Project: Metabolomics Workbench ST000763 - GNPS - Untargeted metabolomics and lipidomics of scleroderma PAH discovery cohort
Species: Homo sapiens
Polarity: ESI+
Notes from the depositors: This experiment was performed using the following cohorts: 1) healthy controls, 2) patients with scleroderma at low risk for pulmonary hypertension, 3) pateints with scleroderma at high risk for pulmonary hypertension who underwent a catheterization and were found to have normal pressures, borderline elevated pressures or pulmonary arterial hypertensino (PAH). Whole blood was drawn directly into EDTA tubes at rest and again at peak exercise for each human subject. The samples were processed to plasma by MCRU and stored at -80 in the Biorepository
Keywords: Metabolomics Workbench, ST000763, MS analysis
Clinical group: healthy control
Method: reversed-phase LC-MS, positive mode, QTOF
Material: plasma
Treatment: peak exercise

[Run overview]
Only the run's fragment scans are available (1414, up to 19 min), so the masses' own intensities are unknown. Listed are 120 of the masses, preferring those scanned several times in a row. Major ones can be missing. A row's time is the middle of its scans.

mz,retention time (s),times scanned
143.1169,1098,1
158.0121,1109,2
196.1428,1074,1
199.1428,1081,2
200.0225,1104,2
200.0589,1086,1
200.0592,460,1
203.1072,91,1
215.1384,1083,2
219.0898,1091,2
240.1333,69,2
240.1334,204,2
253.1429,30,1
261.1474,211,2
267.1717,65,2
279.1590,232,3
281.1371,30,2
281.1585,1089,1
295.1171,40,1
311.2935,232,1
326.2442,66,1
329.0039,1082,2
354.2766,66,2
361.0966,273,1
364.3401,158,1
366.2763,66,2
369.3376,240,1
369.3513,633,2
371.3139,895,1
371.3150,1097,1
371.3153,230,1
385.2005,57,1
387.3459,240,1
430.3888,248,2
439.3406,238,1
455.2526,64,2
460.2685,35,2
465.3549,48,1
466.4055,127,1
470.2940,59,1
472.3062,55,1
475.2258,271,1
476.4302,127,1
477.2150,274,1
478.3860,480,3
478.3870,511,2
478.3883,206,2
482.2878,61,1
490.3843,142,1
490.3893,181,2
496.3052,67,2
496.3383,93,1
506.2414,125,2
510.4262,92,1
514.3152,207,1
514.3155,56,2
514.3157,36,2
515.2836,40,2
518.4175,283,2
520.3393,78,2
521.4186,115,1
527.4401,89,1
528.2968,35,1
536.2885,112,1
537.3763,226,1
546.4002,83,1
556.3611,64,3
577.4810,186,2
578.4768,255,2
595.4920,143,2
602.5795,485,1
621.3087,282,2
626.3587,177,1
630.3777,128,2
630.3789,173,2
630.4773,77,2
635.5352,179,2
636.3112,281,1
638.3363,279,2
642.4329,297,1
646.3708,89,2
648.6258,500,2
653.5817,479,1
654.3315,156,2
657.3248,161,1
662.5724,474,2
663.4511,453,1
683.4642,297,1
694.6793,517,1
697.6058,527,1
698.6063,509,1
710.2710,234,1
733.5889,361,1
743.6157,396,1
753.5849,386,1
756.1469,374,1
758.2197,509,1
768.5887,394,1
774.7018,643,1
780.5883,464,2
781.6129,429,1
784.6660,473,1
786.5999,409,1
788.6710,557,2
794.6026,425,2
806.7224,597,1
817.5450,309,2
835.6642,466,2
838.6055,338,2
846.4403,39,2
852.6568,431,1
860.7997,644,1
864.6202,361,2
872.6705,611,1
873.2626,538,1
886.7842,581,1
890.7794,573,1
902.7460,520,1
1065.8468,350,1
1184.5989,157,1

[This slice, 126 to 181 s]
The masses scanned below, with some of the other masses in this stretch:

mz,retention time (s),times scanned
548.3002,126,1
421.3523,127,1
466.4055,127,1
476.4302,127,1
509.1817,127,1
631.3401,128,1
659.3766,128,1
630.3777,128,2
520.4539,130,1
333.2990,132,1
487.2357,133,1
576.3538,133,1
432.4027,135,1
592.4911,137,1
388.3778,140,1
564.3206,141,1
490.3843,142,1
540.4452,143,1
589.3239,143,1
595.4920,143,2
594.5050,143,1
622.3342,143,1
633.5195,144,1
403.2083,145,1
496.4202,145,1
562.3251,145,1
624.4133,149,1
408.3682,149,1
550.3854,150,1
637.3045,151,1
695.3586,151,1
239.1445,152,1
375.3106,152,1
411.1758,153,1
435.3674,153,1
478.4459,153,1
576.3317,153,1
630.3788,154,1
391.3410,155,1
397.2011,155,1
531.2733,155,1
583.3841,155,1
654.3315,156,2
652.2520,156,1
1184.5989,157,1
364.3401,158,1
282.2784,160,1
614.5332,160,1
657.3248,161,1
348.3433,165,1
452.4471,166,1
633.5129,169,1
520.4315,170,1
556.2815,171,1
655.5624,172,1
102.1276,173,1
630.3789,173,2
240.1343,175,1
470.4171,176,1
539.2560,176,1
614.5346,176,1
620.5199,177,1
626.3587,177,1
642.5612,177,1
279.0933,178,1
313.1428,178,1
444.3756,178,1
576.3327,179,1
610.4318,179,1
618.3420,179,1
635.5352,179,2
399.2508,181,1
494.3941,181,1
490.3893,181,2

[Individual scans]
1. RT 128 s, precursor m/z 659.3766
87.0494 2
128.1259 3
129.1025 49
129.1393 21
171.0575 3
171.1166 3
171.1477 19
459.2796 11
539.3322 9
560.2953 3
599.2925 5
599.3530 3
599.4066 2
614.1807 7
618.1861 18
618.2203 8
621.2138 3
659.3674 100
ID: By mass alone: 171.1166 C13H15+, 129.1393 C7H17N2+. Formula: undetermined. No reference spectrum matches.

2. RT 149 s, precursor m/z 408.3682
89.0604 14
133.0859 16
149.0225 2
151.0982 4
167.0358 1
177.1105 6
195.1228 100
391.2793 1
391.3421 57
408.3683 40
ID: [M+NH4]+ of C22H46O5; a weak lead is 2-[2-[2-(2-tetradecoxyethoxy)ethoxy]ethoxy]ethanol, CCCCCCCCCCCCCCOCCOCCOCCOCCO or something close to it. Confidence 0.51. Likely class: Organooxygen compounds.
Peak formulas, by exact mass: m/z 195.1228 C8H19O5+; m/z 391.3421 C22H47O5+ loss of NH3; m/z 408.3683 C22H50NO5+ (precursor)

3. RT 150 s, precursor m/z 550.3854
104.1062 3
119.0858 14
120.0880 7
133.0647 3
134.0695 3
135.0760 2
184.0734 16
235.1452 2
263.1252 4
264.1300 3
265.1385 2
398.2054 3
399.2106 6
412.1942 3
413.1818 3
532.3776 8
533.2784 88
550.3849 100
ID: Ion formula C28H57NO7P+; adduct and structure open.

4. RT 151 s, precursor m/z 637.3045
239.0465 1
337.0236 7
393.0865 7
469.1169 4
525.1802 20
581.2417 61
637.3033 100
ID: Ion formula probably C33H51O8P2+. This ion alone may not settle the call. Confidence 0.76.
Peak formulas, by exact mass: m/z 337.0236 C11H15O8P2+; m/z 393.0865 C15H23O8P2+; m/z 469.1169 C21H27O8P2+; m/z 525.1802 C25H35O8P2+; m/z 581.2417 C29H43O8P2+ loss of C4H8; m/z 637.3033 C33H51O8P2+ (precursor)

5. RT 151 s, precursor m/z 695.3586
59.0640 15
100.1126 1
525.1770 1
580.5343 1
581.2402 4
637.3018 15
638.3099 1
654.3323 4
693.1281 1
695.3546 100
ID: Ion formula probably C35H57N2O8P2+. This ion alone may not settle the call. Confidence 0.73.
Peak formulas, by exact mass: m/z 100.1126 C6H14N+; m/z 525.1770 C25H35O8P2+; m/z 581.2402 C29H43O8P2+; m/z 637.3018 C33H51O8P2+ loss of C2H6N2; m/z 654.3323 C33H54NO8P2+ loss of C2H3N; m/z 695.3546 C35H57N2O8P2+ (precursor)

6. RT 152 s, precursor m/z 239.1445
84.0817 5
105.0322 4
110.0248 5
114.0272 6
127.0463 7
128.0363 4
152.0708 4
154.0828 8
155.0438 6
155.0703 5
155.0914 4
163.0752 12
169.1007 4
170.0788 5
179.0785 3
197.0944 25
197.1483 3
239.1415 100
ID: By mass alone: 169.1007 C13H13+. Formula: undetermined. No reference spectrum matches.

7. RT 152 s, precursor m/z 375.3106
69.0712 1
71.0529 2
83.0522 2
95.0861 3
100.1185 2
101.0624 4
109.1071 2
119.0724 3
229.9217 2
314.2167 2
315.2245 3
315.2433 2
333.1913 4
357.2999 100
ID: Likely formula C21H42O5 ([M+H]+, ion C21H43O5+). A better scan would help confirm this. Confidence 0.87.
Peak formulas, by exact mass: m/z 357.2999 C21H41O4+ loss of H2O

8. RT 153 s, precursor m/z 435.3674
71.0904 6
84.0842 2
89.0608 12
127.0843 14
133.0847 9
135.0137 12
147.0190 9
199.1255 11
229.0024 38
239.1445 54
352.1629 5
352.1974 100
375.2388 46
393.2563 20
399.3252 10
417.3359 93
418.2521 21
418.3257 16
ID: Ion formula probably C24H51O6+.

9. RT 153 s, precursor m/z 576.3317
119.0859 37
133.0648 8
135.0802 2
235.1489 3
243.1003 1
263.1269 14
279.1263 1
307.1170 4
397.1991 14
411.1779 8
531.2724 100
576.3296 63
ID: By mass alone: 119.0859 C9H11+. Formula candidates: C35H46NO6+ 0.22. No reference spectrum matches.

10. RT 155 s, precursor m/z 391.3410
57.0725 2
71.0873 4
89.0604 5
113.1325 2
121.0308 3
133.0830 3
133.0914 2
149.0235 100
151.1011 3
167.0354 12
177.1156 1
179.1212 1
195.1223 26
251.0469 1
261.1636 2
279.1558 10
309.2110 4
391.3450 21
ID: Ion formula C22H47O5+; adduct and structure open. A better scan would help confirm this.

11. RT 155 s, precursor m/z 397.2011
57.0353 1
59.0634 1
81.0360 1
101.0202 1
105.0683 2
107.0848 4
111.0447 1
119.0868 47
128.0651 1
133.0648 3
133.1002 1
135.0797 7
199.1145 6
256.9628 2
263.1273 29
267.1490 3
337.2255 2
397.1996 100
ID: Ion formula C24H29O5+; adduct and structure open. A better scan would help confirm this.

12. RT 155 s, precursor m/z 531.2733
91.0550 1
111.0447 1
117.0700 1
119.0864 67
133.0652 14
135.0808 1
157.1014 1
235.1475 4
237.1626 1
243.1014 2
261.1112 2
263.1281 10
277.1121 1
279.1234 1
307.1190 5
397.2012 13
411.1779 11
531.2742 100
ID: Ion formula probably C33H39O6+. This ion alone may not settle the call. Confidence 0.82.
Peak formulas, by exact mass: m/z 119.0864 C9H11+; m/z 133.0652 C9H9O+; m/z 235.1475 C18H19+; m/z 263.1281 C15H19O4+; m/z 307.1190 C16H19O6+; m/z 397.2012 C24H29O5+; m/z 411.1779 C24H27O6+; m/z 531.2742 C33H39O6+ (precursor)

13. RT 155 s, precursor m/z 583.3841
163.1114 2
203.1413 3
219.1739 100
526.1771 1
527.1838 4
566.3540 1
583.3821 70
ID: Ion formula probably C33H51N4O5+. Confidence 0.57.
Peak formulas, by exact mass: m/z 219.1739 C15H23O+; m/z 583.3821 C33H51N4O5+ (precursor)
Ranked candidates for C33H47N3O5 [M+NH4]+: 0.46 CC(C)(C)c1cc(Cn2c(=O)[nH]c(=O)n(Cc3cc(C(C)(C)C)c(O)c(C(C)(C)C)c3)c2=O)cc(C(C)(C)C)c1O; 0.54 other

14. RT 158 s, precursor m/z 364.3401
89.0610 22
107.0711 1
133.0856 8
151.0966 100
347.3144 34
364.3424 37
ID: [M+NH4]+ of C20H42O4; probably 2-[2-(2-tetradecoxyethoxy)ethoxy]ethanol, CCCCCCCCCCCCCCOCCOCCOCCO or a near isomer. Confidence 0.72. Likely class: Organooxygen compounds.
Peak formulas, by exact mass: m/z 151.0966 C6H15O4+; m/z 347.3144 C20H43O4+ loss of NH3; m/z 364.3424 C20H46NO4+ (precursor)

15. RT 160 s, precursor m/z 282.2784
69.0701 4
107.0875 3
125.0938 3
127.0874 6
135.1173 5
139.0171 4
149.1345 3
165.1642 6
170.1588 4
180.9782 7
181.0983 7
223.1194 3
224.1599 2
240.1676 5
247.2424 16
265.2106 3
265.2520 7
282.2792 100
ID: Ion formula C18H36NO+; adduct and structure open.

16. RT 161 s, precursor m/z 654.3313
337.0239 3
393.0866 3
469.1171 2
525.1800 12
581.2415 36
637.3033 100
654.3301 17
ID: Tentatively CC(C)(C)c1ccc(OP2(=O)OCC3(CO2)COP(=O)(Oc2ccc(C(C)(C)C)cc2C(C)(C)C)OC3)c(C(C)(C)C)c1 (C33H50O8P2, [M+NH4]+). Confidence 0.63.
Peak formulas, by exact mass: m/z 525.1800 C25H35O8P2+; m/z 581.2415 C29H43O8P2+ loss of C4H11N; m/z 637.3033 C33H51O8P2+ loss of NH3; m/z 654.3301 C33H54NO8P2+ (precursor)
Ranked candidates for C33H50O8P2 [M+NH4]+: 0.63 CC(C)(C)c1ccc(OP2(=O)OCC3(CO2)COP(=O)(Oc2ccc(C(C)(C)C)cc2C(C)(C)C)OC3)c(C(C)(C)C)c1; 0.37 other

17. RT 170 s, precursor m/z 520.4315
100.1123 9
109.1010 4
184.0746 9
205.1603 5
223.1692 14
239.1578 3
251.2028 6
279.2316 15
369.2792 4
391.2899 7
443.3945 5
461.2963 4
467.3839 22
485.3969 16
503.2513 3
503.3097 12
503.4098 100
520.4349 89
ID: Mass differences fit H2O + NH3 to 485.3969. By mass alone: 100.1123 C6H14N+. Formula candidates: C32H58NO4+ 0.19. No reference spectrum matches.

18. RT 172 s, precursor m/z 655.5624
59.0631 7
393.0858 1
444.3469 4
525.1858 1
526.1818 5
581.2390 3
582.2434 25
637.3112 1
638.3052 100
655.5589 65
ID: Ion formula probably C38H75N2O6+. This ion alone may not settle the call. Some main peaks are unassigned, so the spectrum may be mixed.

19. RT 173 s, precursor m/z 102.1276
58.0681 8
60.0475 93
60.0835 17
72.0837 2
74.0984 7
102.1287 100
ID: Ion formula probably C6H16N+.

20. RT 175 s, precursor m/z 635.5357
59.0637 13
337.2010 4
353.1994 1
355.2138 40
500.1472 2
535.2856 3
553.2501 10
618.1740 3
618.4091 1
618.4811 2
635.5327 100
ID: Ion formula probably C38H71N2O5+. This ion alone may not settle the call.

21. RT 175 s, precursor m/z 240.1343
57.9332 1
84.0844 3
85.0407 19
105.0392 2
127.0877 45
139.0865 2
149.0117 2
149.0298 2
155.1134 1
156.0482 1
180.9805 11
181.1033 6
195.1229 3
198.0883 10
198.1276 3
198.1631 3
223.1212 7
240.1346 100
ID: Mass differences fit C3H6 to 198.0883. By mass alone: 127.0877 C6H11N2O+, 85.0407 C3H5N2O+. Formula candidates: C11H18N3O3+ 0.11. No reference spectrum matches.

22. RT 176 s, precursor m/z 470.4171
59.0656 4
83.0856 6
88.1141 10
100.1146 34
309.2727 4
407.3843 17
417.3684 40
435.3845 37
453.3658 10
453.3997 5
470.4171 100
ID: Ion formula C28H56NO4+; adduct and structure open. A better scan would help confirm this.

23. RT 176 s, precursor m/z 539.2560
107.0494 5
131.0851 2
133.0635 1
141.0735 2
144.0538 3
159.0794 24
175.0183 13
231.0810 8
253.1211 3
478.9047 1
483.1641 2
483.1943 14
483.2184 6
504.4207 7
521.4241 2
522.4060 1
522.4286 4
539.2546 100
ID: Mass differences fit C4H8 to 483.1943. By mass alone: 131.0851 C10H11+. Formula: undetermined. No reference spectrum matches.

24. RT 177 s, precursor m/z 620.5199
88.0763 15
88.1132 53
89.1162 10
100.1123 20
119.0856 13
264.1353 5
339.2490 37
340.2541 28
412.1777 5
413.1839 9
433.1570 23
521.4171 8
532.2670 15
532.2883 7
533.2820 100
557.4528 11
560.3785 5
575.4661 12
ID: Ion formula probably C38H70NO5+. This ion alone may not settle the call.

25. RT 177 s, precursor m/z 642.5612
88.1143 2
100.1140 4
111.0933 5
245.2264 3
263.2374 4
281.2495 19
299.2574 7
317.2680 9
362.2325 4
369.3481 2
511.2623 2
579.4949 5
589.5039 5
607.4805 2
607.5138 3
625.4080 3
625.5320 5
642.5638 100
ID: Formula candidates: C38H76NO6+ 0.38. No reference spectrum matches.

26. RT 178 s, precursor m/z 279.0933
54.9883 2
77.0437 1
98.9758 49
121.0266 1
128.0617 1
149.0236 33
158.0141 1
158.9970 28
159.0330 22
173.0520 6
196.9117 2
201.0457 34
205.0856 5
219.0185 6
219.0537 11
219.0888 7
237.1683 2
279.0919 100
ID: Ion formula C18H16OP+; adduct and structure open. Some main peaks are unassigned, so the spectrum may be mixed.

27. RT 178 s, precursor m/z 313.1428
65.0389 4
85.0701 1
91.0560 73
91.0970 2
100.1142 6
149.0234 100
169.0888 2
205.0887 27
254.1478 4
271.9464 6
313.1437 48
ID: Ion formula C19H21O4+; adduct and structure open. A better scan would help confirm this.

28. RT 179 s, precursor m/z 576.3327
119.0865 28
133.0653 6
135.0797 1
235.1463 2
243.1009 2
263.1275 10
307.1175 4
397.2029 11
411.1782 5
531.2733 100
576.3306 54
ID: By mass alone: 119.0865 C9H11+. Formula candidates: C35H46NO6+ 0.15. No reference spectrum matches.

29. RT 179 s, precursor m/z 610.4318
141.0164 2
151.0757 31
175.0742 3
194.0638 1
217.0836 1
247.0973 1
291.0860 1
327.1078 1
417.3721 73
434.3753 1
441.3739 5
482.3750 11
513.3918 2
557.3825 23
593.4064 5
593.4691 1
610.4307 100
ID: Likely formula C34H56O8 ([M+NH4]+, ion C34H60NO8+). Confidence 1.00. Likely class: Prenol lipids.
Peak formulas, by exact mass: m/z 151.0757 C9H11O2+; m/z 175.0742 C11H11O2+; m/z 417.3721 C28H49O2+; m/z 441.3739 C30H49O2+; m/z 482.3750 C32H50O3+•; m/z 557.3825 C34H53O6+ loss of 2 H2O + NH3; m/z 593.4064 C34H57O8+ loss of NH3; m/z 610.4307 C34H60NO8+ (precursor)
Ranked candidates for C34H56O8 [M+NH4]+: 0.19 Cc1c(OC2OC(C(=O)O)C(O)C(O)C2O)cc2c(c1C)OC(C)(CCCC(C)CCCC(C)CCCC(C)C)CC2 (in silico); 0.81 other

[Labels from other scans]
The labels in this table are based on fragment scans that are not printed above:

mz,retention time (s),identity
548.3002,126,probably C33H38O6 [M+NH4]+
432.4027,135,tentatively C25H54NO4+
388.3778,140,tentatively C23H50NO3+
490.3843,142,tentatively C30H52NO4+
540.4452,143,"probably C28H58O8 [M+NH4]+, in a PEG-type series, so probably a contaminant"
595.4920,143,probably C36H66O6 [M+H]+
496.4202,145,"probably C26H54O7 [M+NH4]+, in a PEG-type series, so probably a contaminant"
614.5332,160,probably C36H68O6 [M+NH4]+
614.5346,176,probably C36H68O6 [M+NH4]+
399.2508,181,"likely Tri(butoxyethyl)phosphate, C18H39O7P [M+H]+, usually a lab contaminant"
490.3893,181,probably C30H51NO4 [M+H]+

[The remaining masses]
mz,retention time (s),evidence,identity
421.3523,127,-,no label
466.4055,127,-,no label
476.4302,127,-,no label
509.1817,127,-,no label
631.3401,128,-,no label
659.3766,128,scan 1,no label
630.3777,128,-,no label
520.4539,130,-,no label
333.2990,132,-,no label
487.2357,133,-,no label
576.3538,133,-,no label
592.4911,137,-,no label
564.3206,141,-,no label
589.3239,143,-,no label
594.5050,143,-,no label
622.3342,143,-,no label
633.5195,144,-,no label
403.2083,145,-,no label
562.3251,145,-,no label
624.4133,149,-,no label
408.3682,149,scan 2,"tentatively 2-[2-[2-(2-tetradecoxyethoxy)ethoxy]ethoxy]ethanol or an isomer, C22H46O5 [M+NH4]+, usually a lab contaminant"
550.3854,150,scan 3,probably C28H57NO7P+
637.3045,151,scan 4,tentatively C33H51O8P2+
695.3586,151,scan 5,tentatively C35H57N2O8P2+
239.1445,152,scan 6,no label
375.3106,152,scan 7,probably C21H42O5 [M+H]+
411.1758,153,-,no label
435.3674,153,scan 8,tentatively C24H51O6+
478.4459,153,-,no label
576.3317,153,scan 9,no label
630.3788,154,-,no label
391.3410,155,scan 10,probably C22H47O5+
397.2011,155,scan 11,probably C24H29O5+
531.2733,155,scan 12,tentatively C33H39O6+
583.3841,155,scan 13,tentatively C33H51N4O5+
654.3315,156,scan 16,"tentatively CC(C)(C)c1ccc(OP2(=O)OCC3(CO2)COP(=O)(Oc2ccc(C(C)(C)C)cc2C(C)(C)C)OC3)c(C(C)(C)C)c1, C33H50O8P2 [M+NH4]+, usually a lab contaminant"
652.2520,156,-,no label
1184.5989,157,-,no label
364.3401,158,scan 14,"likely 2-[2-(2-tetradecoxyethoxy)ethoxy]ethanol or an isomer, C20H42O4 [M+NH4]+, usually a lab contaminant"
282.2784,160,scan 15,probably C18H36NO+
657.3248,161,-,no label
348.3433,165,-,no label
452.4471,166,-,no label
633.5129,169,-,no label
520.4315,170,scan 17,no label
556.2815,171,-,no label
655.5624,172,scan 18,tentatively C38H75N2O6+ (the spectrum may be mixed)
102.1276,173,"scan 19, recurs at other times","tentatively C6H16N+ (perhaps background, or a peak's tail)"
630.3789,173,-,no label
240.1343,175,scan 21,no label
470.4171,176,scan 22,probably C28H56NO4+
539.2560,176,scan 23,no label
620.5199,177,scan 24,tentatively C38H70NO5+
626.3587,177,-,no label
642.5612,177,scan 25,no label
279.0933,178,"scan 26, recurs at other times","probably C18H16OP+ (the spectrum may be mixed) (perhaps background, or a peak's tail)"
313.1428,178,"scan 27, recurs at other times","probably C19H21O4+ (perhaps background, or a peak's tail)"
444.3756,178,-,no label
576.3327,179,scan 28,no label
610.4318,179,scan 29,probably C34H56O8 [M+NH4]+
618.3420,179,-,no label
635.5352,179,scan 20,tentatively C38H71N2O5+
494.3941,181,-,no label